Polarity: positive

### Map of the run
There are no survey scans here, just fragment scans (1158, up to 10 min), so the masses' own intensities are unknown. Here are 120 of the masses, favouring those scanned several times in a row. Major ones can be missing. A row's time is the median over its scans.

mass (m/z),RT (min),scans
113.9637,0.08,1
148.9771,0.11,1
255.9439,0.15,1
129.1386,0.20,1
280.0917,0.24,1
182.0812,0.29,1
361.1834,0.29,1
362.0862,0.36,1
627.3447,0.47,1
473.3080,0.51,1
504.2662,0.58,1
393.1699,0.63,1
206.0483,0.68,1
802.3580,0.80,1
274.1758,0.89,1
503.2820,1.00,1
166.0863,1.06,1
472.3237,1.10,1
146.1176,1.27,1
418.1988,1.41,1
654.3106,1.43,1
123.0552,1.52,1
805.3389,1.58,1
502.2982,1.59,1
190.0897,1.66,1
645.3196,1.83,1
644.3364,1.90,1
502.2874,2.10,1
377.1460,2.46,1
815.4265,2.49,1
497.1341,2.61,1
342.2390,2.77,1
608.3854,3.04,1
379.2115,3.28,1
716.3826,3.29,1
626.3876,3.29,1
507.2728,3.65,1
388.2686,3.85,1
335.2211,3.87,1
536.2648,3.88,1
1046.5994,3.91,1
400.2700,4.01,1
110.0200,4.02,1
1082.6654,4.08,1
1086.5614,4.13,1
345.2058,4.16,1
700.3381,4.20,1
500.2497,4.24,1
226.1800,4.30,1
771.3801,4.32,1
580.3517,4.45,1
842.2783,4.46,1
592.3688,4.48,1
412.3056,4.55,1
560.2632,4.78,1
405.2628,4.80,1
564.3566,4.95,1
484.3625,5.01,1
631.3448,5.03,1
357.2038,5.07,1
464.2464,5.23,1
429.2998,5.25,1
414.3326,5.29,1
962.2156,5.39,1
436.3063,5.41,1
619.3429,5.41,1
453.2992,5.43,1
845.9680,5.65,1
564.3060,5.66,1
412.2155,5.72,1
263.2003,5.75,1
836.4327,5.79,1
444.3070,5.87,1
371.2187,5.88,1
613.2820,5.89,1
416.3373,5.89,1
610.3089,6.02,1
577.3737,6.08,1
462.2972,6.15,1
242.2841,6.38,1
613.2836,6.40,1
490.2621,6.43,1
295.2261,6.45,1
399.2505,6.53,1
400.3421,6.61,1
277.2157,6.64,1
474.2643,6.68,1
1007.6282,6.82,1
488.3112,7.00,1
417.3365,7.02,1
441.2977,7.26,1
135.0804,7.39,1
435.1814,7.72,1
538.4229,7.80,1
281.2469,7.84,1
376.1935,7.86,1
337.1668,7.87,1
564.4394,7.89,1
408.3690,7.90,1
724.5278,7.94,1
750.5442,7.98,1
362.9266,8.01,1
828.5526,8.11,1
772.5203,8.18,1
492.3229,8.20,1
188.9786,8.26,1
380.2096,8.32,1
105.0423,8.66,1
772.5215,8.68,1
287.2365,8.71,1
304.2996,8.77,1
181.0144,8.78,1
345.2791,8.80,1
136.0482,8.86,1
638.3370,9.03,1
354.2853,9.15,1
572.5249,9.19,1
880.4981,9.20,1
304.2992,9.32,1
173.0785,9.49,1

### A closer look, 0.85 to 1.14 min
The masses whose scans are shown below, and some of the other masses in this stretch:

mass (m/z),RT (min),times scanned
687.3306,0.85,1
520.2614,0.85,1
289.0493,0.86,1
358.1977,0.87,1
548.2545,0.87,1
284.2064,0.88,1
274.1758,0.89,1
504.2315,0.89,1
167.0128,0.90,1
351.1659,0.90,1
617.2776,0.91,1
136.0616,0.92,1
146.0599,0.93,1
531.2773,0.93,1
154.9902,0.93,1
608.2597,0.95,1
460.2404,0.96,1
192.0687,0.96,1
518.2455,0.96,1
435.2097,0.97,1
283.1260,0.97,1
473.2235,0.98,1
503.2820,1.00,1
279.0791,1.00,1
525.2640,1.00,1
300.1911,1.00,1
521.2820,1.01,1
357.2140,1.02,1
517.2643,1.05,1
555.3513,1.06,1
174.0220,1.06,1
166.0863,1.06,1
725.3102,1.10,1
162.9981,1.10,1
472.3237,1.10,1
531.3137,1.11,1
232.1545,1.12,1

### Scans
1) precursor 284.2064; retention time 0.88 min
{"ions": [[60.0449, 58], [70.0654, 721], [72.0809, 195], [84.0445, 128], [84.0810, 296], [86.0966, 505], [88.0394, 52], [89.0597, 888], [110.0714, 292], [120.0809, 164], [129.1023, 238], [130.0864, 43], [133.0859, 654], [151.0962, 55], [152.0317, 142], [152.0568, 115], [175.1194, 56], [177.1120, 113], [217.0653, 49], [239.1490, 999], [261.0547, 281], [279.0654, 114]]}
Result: Composition C12H30NO6+; not identified further. Likely class: Organooxygen compounds. This scan alone may not settle the call.
Assigned peaks:
m/z 89.0597 C4H9O2+
m/z 133.0859 C6H13O3+
m/z 151.0962 C6H15O4+ (loss of C6H15NO2)
m/z 239.1490 C10H23O6+ (loss of C2H7N)

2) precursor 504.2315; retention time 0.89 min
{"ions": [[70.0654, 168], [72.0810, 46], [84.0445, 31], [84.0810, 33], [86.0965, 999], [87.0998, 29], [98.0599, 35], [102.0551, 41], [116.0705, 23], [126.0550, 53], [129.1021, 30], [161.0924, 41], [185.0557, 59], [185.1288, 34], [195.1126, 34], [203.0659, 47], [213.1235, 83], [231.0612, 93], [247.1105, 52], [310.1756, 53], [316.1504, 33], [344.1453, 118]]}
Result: Likely formula C20H33N5O10 ([M+H]+, ion C20H34N5O10+).
Assigned peaks:
m/z 70.0654 C4H8N+
m/z 72.0810 C4H10N+
m/z 86.0965 C5H12N+
m/z 102.0551 C4H8NO2+
m/z 126.0550 C6H8NO2+
m/z 161.0924 C6H13N2O3+
m/z 185.0557 C7H9N2O4+
m/z 203.0659 C7H11N2O5+
m/z 213.1235 C10H17N2O3+
m/z 231.0612 C8H11N2O6+
m/z 310.1756 C15H24N3O4+ (loss of C5H10N2O6)
m/z 344.1453 C14H22N3O7+ (loss of C6H12N2O3)

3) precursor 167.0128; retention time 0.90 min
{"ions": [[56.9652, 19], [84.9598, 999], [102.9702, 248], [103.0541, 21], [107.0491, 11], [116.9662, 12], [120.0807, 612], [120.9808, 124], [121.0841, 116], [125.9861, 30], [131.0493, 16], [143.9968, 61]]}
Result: Reads as calcium adduct ion (CaC5H7N2O2+).

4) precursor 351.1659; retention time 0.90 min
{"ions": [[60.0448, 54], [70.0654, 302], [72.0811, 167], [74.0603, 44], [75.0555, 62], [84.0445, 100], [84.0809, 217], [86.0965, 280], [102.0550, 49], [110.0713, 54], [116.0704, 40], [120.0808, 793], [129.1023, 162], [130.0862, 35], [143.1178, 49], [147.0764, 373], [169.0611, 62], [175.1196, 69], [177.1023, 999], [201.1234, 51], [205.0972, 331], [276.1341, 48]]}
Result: Likely formula C16H22N4O5 ([M+H]+, ion C16H23N4O5+).
Possible structures for C16H22N4O5 [M+H]+ (probability):
Gly-Phe-Gln, NCC(=O)NC(Cc1ccccc1)C(=O)NC(CCC(N)=O)C(=O)O, p=0.47
not listed, p=0.53
Assigned peaks:
m/z 60.0448 C2H6NO+
m/z 70.0654 C4H8N+
m/z 72.0811 C4H10N+
m/z 74.0603 C3H8NO+
m/z 75.0555 C2H7N2O+
m/z 84.0445 C4H6NO+
m/z 84.0809 C5H10N+
m/z 86.0965 C5H12N+
m/z 102.0550 C4H8NO2+
m/z 110.0713 C5H8N3+
m/z 120.0808 C8H10N+
m/z 129.1023 C6H13N2O+
m/z 143.1178 C7H15N2O+
m/z 147.0764 C5H11N2O3+
m/z 169.0611 C7H9N2O3+ (loss of C9H14N2O2)
m/z 175.1196 C6H15N4O2+ (loss of C10H8O3)
m/z 177.1023 C10H13N2O+ (loss of C6H10N2O4)
m/z 201.1234 C9H17N2O3+ (loss of C7H6N2O2)
m/z 205.0972 C11H13N2O2+ (loss of C5H10N2O3)
m/z 276.1341 C14H18N3O3+ (loss of C2H5NO2)

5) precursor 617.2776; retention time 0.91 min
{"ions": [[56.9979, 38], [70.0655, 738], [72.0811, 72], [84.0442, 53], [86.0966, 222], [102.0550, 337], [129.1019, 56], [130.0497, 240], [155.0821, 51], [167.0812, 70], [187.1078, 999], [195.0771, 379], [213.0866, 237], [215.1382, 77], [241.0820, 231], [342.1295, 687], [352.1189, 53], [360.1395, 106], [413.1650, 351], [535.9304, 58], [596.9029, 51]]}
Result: Likely formula C25H40N6O12 ([M+H]+, ion C25H41N6O12+). Likely class: Polypeptides.
Possible structures for C25H40N6O12 [M+H]+ (probability):
CC(=O)NC(CO)C(=O)NC(CCC(=O)O)C(=O)NC(C(=O)NC(C)C(=O)N1CCCC1C(=O)NC(C)C(=O)O)C(C)O (in silico), p=0.12
not listed, p=0.88
Assigned peaks:
m/z 70.0655 C4H8N+
m/z 72.0811 C4H10N+
m/z 84.0442 C4H6NO+
m/z 86.0966 C5H12N+
m/z 102.0550 C4H8NO2+
m/z 129.1019 C6H13N2O+
m/z 130.0497 C5H8NO3+
m/z 155.0821 C7H11N2O2+
m/z 167.0812 C8H11N2O2+
m/z 187.1078 C8H15N2O3+
m/z 195.0771 C9H11N2O3+
m/z 213.0866 C9H13N2O4+
m/z 215.1382 C10H19N2O3+
m/z 241.0820 C10H13N2O5+
m/z 342.1295 C14H20N3O7+
m/z 352.1189 C8H22N3O12+
m/z 360.1395 C14H22N3O8+

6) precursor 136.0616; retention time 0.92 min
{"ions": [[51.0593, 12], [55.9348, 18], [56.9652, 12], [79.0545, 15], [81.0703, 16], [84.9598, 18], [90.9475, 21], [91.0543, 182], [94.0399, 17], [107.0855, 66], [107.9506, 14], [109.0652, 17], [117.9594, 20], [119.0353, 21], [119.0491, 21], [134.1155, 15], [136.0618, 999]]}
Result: Best ion formula, uncertain: C5H6N5+.

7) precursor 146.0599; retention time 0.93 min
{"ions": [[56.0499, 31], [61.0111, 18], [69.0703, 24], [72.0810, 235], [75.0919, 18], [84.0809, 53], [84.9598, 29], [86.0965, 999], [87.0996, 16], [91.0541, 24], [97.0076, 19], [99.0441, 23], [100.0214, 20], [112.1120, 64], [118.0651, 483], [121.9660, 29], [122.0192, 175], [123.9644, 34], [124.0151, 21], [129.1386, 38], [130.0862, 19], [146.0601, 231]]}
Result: Composition C9H8NO+; not identified further. Much of the strong signal is not assigned to this ion.

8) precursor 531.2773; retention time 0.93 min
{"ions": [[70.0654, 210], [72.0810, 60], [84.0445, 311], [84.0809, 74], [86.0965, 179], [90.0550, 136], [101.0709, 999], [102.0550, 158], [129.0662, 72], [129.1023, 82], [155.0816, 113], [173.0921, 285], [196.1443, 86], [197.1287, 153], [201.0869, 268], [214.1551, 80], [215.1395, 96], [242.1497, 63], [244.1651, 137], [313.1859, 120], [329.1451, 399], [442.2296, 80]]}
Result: Likely formula C22H38N6O9 ([M+H]+, ion C22H39N6O9+). Likely class: Carboxylic acids and derivatives.
Assigned peaks:
m/z 70.0654 C4H8N+
m/z 72.0810 C4H10N+
m/z 84.0445 C4H6NO+
m/z 84.0809 C5H10N+
m/z 86.0965 C5H12N+
m/z 90.0550 C3H8NO2+
m/z 101.0709 C4H9N2O+
m/z 102.0550 C4H8NO2+
m/z 129.0662 C5H9N2O2+
m/z 129.1023 C6H13N2O+
m/z 155.0816 C7H11N2O2+
m/z 173.0921 C7H13N2O3+
m/z 196.1443 C10H18N3O+
m/z 197.1287 C10H17N2O2+
m/z 201.0869 C8H13N2O4+
m/z 214.1551 C10H20N3O2+
m/z 215.1395 C10H19N2O3+
m/z 242.1497 C11H20N3O3+
m/z 244.1651 C11H22N3O3+
m/z 329.1451 C13H21N4O6+
m/z 442.2296 C19H32N5O7+ (loss of C3H7NO2)

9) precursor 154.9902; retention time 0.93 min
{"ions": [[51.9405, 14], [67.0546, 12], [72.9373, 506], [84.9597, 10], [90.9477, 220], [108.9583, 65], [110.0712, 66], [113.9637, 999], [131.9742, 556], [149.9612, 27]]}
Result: Likely inorganic or metal-containing ion.

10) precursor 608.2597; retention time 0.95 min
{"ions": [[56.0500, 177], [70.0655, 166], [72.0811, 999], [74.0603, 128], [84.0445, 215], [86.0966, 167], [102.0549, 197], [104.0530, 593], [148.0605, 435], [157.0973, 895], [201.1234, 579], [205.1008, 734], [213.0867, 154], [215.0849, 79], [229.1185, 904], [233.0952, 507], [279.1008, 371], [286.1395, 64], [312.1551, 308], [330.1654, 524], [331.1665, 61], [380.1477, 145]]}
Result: Formula candidates: C32H38N3O9+ 0.11. Fragments with one fitting formula: 157.0973 C7H13N2O2+, 102.0549 C4H8NO2+, 86.0966 C5H12N+, 84.0445 C4H6NO+, 74.0603 C3H8NO+, 72.0811 C4H10N+, 70.0655 C4H8N+, 56.0500 C3H6N+. Often a marker: 86.0966 (leucine or isoleucine immonium), 84.0445 (glutamate or glutamine fragment), 70.0655 (proline immonium); isomers are possible.

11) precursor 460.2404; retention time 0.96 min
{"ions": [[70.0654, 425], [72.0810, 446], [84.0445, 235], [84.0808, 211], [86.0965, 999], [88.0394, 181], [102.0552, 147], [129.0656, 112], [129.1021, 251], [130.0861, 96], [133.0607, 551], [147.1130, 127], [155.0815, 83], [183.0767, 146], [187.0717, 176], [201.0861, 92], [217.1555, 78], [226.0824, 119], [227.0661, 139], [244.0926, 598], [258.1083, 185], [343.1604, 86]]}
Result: Likely formula C19H33N5O8 ([M+H]+, ion C19H34N5O8+). This scan alone may not settle the call.
Assigned peaks:
m/z 70.0654 C4H8N+
m/z 72.0810 C4H10N+
m/z 84.0445 C4H6NO+
m/z 84.0808 C5H10N+
m/z 86.0965 C5H12N+
m/z 88.0394 C3H6NO2+
m/z 102.0552 C4H8NO2+
m/z 129.0656 C5H9N2O2+
m/z 129.1021 C6H13N2O+
m/z 130.0861 C6H12NO2+
m/z 133.0607 C4H9N2O3+
m/z 147.1130 C6H15N2O2+
m/z 155.0815 C7H11N2O2+
m/z 183.0767 C8H11N2O3+
m/z 187.0717 C7H11N2O4+
m/z 217.1555 C10H21N2O3+
m/z 226.0824 C9H12N3O4+
m/z 227.0661 C9H11N2O5+
m/z 244.0926 C9H14N3O5+
m/z 258.1083 C10H16N3O5+
m/z 343.1604 C14H23N4O6+ (loss of C5H11NO2)

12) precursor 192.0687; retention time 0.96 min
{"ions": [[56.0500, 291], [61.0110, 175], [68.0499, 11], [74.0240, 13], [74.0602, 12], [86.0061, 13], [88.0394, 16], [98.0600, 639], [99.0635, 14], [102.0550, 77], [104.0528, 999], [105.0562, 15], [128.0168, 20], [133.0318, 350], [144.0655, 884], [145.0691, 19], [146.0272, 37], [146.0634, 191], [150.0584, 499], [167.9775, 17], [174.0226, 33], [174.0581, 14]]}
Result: [M+H]+ of N-acetyl-dl-methionine (C7H13NO3S); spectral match. CSCCC(NC(C)=O)C(=O)O Could also be CCCC(=O)NC(CS)C(=O)O. Class: Organic acids and derivatives > Carboxylic acids and derivatives.
Assigned peaks:
m/z 56.0500 C3H6N+ (loss of C4H8O3S)
m/z 61.0110 C2H5S+ (loss of C5H9NO3)
m/z 68.0499 C4H6N+ (loss of C3H8O3S)
m/z 74.0240 C2H4NO2+ (loss of C5H10OS)
m/z 74.0602 C3H8NO+ (loss of C4H6O2S)
m/z 98.0600 C5H8NO+ (loss of C2H6O2S)
m/z 102.0550 C4H8NO2+ (loss of C3H6OS)
m/z 104.0528 C4H10NS+ (loss of C3H4O3)
m/z 128.0168 C5H6NOS+
m/z 133.0318 C5H9O2S+ (loss of C2H5NO)
m/z 144.0655 C6H10NO3+ (loss of CH4S)
m/z 146.0634 C6H12NOS+ (loss of CH2O2)
m/z 150.0584 C5H12NO2S+ (loss of C2H2O)
m/z 174.0581 C7H12NO2S+ (loss of H2O)

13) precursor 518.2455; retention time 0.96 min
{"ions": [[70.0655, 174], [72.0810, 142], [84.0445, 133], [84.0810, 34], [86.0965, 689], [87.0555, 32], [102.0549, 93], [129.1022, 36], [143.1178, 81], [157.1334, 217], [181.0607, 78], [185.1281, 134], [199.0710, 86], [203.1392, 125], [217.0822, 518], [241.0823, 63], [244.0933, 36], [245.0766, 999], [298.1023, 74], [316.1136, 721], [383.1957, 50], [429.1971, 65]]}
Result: Best ion formula, uncertain: C21H36N5O10+.
Assigned peaks:
m/z 70.0655 C4H8N+
m/z 72.0810 C4H10N+
m/z 84.0445 C4H6NO+
m/z 86.0965 C5H12N+
m/z 102.0549 C4H8NO2+
m/z 143.1178 C7H15N2O+
m/z 157.1334 C8H17N2O+
m/z 181.0607 C8H9N2O3+
m/z 185.1281 C9H17N2O2+
m/z 199.0710 C8H11N2O4+
m/z 203.1392 C9H19N2O3+
m/z 217.0822 C8H13N2O5+
m/z 241.0823 C10H13N2O5+
m/z 245.0766 C9H13N2O6+
m/z 298.1023 C12H16N3O6+
m/z 316.1136 C12H18N3O7+
m/z 429.1971 C18H29N4O8+ (loss of C3H7NO2)

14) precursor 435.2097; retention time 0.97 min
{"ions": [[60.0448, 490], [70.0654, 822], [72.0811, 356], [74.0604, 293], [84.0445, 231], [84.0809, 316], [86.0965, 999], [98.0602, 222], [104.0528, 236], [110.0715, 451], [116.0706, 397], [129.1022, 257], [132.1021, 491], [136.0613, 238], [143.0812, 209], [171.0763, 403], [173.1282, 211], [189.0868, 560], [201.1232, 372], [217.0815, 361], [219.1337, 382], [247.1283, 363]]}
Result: Likely formula C17H30N4O9 ([M+H]+, ion C17H31N4O9+). Likely class: Polypeptides.
Assigned peaks:
m/z 60.0448 C2H6NO+
m/z 70.0654 C4H8N+
m/z 72.0811 C4H10N+
m/z 74.0604 C3H8NO+
m/z 84.0445 C4H6NO+
m/z 84.0809 C5H10N+
m/z 86.0965 C5H12N+
m/z 98.0602 C5H8NO+
m/z 110.0715 C5H8N3+
m/z 116.0706 C5H10NO2+
m/z 129.1022 C6H13N2O+
m/z 132.1021 C6H14NO2+
m/z 136.0613 C4H10NO4+
m/z 143.0812 C6H11N2O2+
m/z 171.0763 C7H11N2O3+
m/z 173.1282 C8H17N2O2+
m/z 189.0868 C7H13N2O4+
m/z 201.1232 C9H17N2O3+
m/z 217.0815 C8H13N2O5+
m/z 219.1337 C9H19N2O4+
m/z 247.1283 C10H19N2O5+ (loss of C7H12N2O4)

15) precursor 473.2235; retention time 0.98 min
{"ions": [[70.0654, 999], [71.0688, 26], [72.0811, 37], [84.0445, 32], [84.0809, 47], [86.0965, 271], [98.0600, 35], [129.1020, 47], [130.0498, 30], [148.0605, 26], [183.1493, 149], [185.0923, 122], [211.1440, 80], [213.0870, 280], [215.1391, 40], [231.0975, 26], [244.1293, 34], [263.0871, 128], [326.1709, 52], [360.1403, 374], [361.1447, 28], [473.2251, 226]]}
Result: Likely formula C20H32N4O9 ([M+H]+, ion C20H33N4O9+). Likely class: Polypeptides.
Possible structures for C20H32N4O9 [M+H]+ (probability):
CCC(C)C(N)C(=O)N1CCCC1C(=O)NC(CC(=O)O)C(=O)NC(CCC(=O)O)C(=O)O (in silico), p=0.09
CC(C)CC(N)C(=O)N1CCCC1C(=O)NC(CC(=O)O)C(=O)NC(CCC(=O)O)C(=O)O (in silico), p=0.08
not listed, p=0.83
Assigned peaks:
m/z 70.0654 C4H8N+
m/z 84.0809 C5H10N+
m/z 86.0965 C5H12N+
m/z 129.1020 C6H13N2O+
m/z 183.1493 C10H19N2O+
m/z 185.0923 C8H13N2O3+
m/z 211.1440 C11H19N2O2+
m/z 213.0870 C9H13N2O4+
m/z 215.1391 C10H19N2O3+
m/z 263.0871 C9H15N2O7+
m/z 326.1709 C15H24N3O5+ (loss of C5H9NO4)
m/z 360.1403 C14H22N3O8+ (loss of C6H11NO)
m/z 473.2251 precursor

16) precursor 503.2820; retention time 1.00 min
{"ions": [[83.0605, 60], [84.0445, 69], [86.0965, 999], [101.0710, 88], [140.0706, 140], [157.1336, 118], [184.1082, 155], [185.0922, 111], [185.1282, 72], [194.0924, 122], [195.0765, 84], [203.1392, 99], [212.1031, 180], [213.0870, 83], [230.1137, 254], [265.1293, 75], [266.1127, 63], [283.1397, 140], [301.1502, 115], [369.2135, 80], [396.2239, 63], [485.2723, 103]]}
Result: Likely formula C21H38N6O8 ([M+H]+, ion C21H39N6O8+).
Possible structures for C21H38N6O8 [M+H]+ (probability):
CC(C)CC(NC(=O)C(C)NC(=O)C(NC(=O)C(N)CCC(N)=O)C(C)O)C(=O)NC(C)C(=O)O (in silico), p=0.12
not listed, p=0.88
Assigned peaks:
m/z 83.0605 C4H7N2+
m/z 84.0445 C4H6NO+
m/z 86.0965 C5H12N+
m/z 101.0710 C4H9N2O+
m/z 140.0706 C7H10NO2+
m/z 157.1336 C8H17N2O+
m/z 184.1082 C8H14N3O2+
m/z 185.0922 C8H13N2O3+
m/z 185.1282 C9H17N2O2+
m/z 194.0924 C9H12N3O2+
m/z 195.0765 C9H11N2O3+
m/z 203.1392 C9H19N2O3+
m/z 212.1031 C9H14N3O3+
m/z 213.0870 C9H13N2O4+
m/z 230.1137 C9H16N3O4+
m/z 266.1127 C12H16N3O4+
m/z 301.1502 C12H21N4O5+
m/z 369.2135 C17H29N4O5+ (loss of C4H10N2O3)
m/z 396.2239 C18H30N5O5+ (loss of C3H9NO3)
m/z 485.2723 C21H37N6O7+ (loss of H2O)

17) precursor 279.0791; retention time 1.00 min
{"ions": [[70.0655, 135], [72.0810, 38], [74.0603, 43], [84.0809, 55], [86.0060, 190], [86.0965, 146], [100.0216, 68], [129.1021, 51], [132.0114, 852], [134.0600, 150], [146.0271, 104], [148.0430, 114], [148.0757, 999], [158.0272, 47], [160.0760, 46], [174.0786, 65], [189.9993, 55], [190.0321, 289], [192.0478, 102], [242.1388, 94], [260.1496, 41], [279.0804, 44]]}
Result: Tentatively O=C(O)C1CSC(Cc2c[nH]c3ccc(O)cc23)N1 (C13H14N2O3S, [M+H]+).
Possible structures for C13H14N2O3S [M+H]+ (probability):
O=C(O)C1CSC(Cc2c[nH]c3ccc(O)cc23)N1, p=0.66
not listed, p=0.34
Assigned peaks:
m/z 70.0655 C4H8N+
m/z 74.0603 C3H8NO+
m/z 84.0809 C5H10N+ (loss of C8H5NO3S)
m/z 86.0060 C3H4NS+ (loss of C10H11NO3)
m/z 100.0216 C4H6NS+ (loss of C9H9NO3)
m/z 132.0114 C4H6NO2S+ (loss of C9H9NO)
m/z 134.0600 C8H8NO+ (loss of C5H7NO2S)
m/z 146.0271 C5H8NO2S+ (loss of C8H7NO)
m/z 148.0430 C5H10NO2S+ (loss of C8H5NO)
m/z 148.0757 C9H10NO+ (loss of C4H5NO2S)
m/z 158.0272 C6H8NO2S+ (loss of C7H7NO)
m/z 160.0760 C10H10NO+ (loss of C3H5NO2S)
m/z 190.0321 C10H8NOS+ (loss of C3H7NO2)
m/z 192.0478 C10H10NOS+ (loss of C3H5NO2)
m/z 279.0804 precursor

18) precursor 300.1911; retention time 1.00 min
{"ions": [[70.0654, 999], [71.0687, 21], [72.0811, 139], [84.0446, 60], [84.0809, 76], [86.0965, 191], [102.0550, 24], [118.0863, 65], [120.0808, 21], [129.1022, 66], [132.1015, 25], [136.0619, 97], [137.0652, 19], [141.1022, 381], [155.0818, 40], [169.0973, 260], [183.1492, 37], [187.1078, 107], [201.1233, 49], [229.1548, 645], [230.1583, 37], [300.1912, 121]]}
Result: [M+H]+ of C14H25N3O4; a weak lead is Ala-Pro-Ile, CCC(C)C(NC(=O)C1CCCN1C(=O)C(C)N)C(=O)O or something close to it. Likely class: Carboxylic acids and derivatives.
Possible structures for C14H25N3O4 [M+H]+ (probability):
Ala-Pro-Ile, CCC(C)C(NC(=O)C1CCCN1C(=O)C(C)N)C(=O)O, p=0.10
Ala-Pro-Leu, CC(C)CC(NC(=O)C1CCCN1C(=O)C(C)N)C(=O)O, p=0.05
not listed, p=0.85
Assigned peaks:
m/z 70.0654 C4H8N+
m/z 72.0811 C4H10N+
m/z 84.0446 C4H6NO+
m/z 84.0809 C5H10N+
m/z 86.0965 C5H12N+
m/z 118.0863 C5H12NO2+ (loss of C9H14N2O2)
m/z 129.1022 C6H13N2O+ (loss of C8H13NO3)
m/z 141.1022 C7H13N2O+ (loss of C7H13NO3)
m/z 155.0818 C7H11N2O2+ (loss of C7H15NO2)
m/z 169.0973 C8H13N2O2+ (loss of C6H13NO2)
m/z 187.1078 C8H15N2O3+ (loss of C6H11NO)
m/z 201.1233 C9H17N2O3+ (loss of C5H9NO)
m/z 229.1548 C11H21N2O3+ (loss of C3H5NO)
m/z 300.1912 precursor

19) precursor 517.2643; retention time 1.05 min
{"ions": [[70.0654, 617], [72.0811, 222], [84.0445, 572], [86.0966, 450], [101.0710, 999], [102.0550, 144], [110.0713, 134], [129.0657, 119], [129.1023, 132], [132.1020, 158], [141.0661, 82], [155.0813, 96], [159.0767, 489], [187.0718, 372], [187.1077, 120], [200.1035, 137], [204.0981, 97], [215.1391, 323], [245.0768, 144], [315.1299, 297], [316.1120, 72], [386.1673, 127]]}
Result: Fragments with one fitting formula: 159.0767 C6H11N2O3+, 141.0661 C6H9N2O2+, 132.1020 C6H14NO2+, 129.1023 C6H13N2O+, 129.0657 C5H9N2O2+, 110.0713 C5H8N3+, 102.0550 C4H8NO2+, 101.0710 C4H9N2O+, 86.0966 C5H12N+, 84.0445 C4H6NO+, 72.0811 C4H10N+, 70.0654 C4H8N+. Often a marker: 86.0966 (leucine or isoleucine immonium), 84.0445 (glutamate or glutamine fragment), 70.0654 (proline immonium); isomers are possible.

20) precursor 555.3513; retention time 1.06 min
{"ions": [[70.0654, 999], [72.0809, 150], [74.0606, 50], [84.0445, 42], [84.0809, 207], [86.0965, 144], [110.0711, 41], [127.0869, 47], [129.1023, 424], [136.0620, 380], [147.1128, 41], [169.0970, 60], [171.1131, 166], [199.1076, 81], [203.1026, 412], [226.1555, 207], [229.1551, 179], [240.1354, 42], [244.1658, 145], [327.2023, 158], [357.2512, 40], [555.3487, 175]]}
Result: Best ion formula, uncertain: C26H47N6O7+. The call may need more than this one scan.
Assigned peaks:
m/z 70.0654 C4H8N+
m/z 72.0809 C4H10N+
m/z 74.0606 C3H8NO+
m/z 84.0445 C4H6NO+
m/z 84.0809 C5H10N+
m/z 86.0965 C5H12N+
m/z 110.0711 C5H8N3+
m/z 127.0869 C6H11N2O+
m/z 129.1023 C6H13N2O+
m/z 136.0620 C5H6N5+
m/z 147.1128 C6H15N2O2+
m/z 169.0970 C8H13N2O2+
m/z 171.1131 C8H15N2O2+
m/z 199.1076 C9H15N2O3+
m/z 203.1026 C8H15N2O4+
m/z 226.1555 C11H20N3O2+
m/z 229.1551 C11H21N2O3+
m/z 244.1658 C11H22N3O3+
m/z 327.2023 C15H27N4O4+
m/z 555.3487 precursor

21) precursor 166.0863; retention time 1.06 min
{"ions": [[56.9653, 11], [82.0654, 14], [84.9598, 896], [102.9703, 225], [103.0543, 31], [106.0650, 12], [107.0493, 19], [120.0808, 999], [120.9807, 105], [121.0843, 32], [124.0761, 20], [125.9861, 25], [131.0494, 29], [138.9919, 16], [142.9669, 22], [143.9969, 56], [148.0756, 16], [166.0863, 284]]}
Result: Tentatively Phenylalanine, NC(Cc1ccccc1)C(=O)O (C9H11NO2, [M+H]+).

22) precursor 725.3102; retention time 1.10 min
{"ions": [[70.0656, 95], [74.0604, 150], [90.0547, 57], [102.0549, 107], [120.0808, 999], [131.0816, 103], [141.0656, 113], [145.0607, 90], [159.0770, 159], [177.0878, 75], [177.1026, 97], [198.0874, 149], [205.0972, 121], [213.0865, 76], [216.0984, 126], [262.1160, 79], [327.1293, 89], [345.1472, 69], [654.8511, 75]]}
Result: Fragments with one fitting formula: 159.0770 C6H11N2O3+, 145.0607 C5H9N2O3+, 141.0656 C6H9N2O2+, 131.0816 C5H11N2O2+, 120.0808 C8H10N+, 102.0549 C4H8NO2+, 90.0547 C3H8NO2+, 74.0604 C3H8NO+, 70.0656 C4H8N+. Often a marker: 120.0808 (phenylalanine immonium); isomers are possible.

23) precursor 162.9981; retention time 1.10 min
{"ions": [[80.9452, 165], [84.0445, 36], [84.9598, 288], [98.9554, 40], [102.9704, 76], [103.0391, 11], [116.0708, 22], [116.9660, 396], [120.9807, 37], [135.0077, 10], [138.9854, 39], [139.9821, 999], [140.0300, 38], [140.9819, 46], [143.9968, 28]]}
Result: Likely inorganic or metal-containing ion. This scan alone may not settle the call.

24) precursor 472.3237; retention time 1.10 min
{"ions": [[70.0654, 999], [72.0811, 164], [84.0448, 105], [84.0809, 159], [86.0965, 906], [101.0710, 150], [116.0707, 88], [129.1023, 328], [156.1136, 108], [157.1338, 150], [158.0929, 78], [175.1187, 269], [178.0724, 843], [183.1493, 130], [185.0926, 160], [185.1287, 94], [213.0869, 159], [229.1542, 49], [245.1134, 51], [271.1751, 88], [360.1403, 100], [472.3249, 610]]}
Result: Likely formula C21H41N7O5 ([M+H]+, ion C21H42N7O5+). Likely class: Polypeptides. This scan alone may not settle the call.
Assigned peaks:
m/z 70.0654 C4H8N+
m/z 72.0811 C4H10N+
m/z 84.0448 C4H6NO+
m/z 84.0809 C5H10N+
m/z 86.0965 C5H12N+
m/z 101.0710 C4H9N2O+
m/z 116.0707 C5H10NO2+
m/z 129.1023 C6H13N2O+
m/z 156.1136 C7H14N3O+
m/z 157.1338 C8H17N2O+
m/z 158.0929 C6H12N3O2+
m/z 175.1187 C6H15N4O2+
m/z 178.0724 C7H8N5O+
m/z 183.1493 C10H19N2O+
m/z 185.0926 C8H13N2O3+
m/z 185.1287 C9H17N2O2+
m/z 213.0869 C9H13N2O4+
m/z 229.1542 C11H21N2O3+
m/z 245.1134 C10H17N2O5+
m/z 472.3249 precursor

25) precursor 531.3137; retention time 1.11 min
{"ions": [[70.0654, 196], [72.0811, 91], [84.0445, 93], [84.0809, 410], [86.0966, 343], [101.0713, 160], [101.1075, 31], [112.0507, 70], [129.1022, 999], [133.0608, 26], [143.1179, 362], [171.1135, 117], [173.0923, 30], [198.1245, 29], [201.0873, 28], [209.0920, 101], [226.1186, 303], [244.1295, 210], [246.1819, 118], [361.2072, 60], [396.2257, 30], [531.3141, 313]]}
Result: Likely formula C23H42N6O8 ([M+H]+, ion C23H43N6O8+). Likely class: Carboxylic acids and derivatives.
Possible structures for C23H42N6O8 [M+H]+ (probability):
CC(C)CC(NC(=O)CN)C(=O)NC(CC(=O)O)C(=O)NC(CCCCN)C(=O)NC(C(=O)O)C(C)C (in silico), p=0.15
not listed, p=0.85
Assigned peaks:
m/z 70.0654 C4H8N+
m/z 72.0811 C4H10N+
m/z 84.0445 C4H6NO+
m/z 84.0809 C5H10N+
m/z 86.0966 C5H12N+
m/z 101.0713 C4H9N2O+
m/z 112.0507 C4H6N3O+
m/z 129.1022 C6H13N2O+
m/z 143.1179 C7H15N2O+
m/z 171.1135 C8H15N2O2+
m/z 209.0920 C10H13N2O3+
m/z 226.1186 C10H16N3O3+
m/z 244.1295 C10H18N3O4+
m/z 246.1819 C11H24N3O3+
m/z 361.2072 C15H29N4O6+ (loss of C8H14N2O2)
m/z 531.3141 precursor

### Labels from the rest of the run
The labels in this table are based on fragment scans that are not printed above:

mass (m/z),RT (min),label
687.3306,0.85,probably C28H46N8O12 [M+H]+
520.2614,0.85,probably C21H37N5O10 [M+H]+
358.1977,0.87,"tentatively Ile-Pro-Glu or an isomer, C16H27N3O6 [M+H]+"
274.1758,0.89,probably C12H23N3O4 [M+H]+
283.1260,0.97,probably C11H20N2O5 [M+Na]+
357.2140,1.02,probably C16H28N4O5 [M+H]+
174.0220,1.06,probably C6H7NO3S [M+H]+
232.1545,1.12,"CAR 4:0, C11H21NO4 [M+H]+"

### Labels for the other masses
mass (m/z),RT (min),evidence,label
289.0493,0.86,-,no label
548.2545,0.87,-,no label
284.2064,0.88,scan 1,probably C12H30NO6+
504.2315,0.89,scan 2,probably C20H33N5O10 [M+H]+
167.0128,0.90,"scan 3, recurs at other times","probably a calcium adduct ion (perhaps background, or a peak's tail)"
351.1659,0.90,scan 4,probably C16H22N4O5 [M+H]+
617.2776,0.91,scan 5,probably C25H40N6O12 [M+H]+
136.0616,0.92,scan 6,tentatively C5H6N5+
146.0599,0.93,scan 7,probably C9H8NO+ (the spectrum may be mixed)
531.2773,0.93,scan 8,probably C22H38N6O9 [M+H]+
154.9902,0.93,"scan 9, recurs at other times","probably an inorganic or metal-containing ion (perhaps background, or a peak's tail)"
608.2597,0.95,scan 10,no label
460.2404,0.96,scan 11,probably C19H33N5O8 [M+H]+
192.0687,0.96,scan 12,"putatively N-acetyl-dl-methionine or an isomer, C7H13NO3S [M+H]+"
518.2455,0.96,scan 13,tentatively C21H36N5O10+
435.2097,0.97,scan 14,probably C17H30N4O9 [M+H]+
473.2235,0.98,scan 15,probably C20H32N4O9 [M+H]+
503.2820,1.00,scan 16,probably C21H38N6O8 [M+H]+
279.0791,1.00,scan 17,"tentatively O=C(O)C1CSC(Cc2c[nH]c3ccc(O)cc23)N1, C13H14N2O3S [M+H]+"
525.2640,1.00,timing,probably [M+Na]+ of the molecule that gives 503.2820 (C21H38N6O8)
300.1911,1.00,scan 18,"tentatively Ala-Pro-Ile or an isomer, C14H25N3O4 [M+H]+"
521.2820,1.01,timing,probably [2M+H]+ of the molecule that gives 283.1260 (C11H20N2O5)
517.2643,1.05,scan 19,no label
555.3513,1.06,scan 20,tentatively C26H47N6O7+
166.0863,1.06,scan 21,"tentatively Phenylalanine, C9H11NO2 [M+H]+"
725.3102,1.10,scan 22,no label
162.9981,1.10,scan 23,probably an inorganic or metal-containing ion
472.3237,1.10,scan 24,probably C21H41N7O5 [M+H]+
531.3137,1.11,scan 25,probably C23H42N6O8 [M+H]+

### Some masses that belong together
- At 0.97 min, 2 masses probably come from one molecule, C11H20N2O5: 283.1260 [M+Na]+ and 521.2820 [2M+H]+.
- At 1.00 min, 2 masses probably come from one molecule, C21H38N6O8: 503.2820 [M+H]+ and 525.2640 [M+Na]+.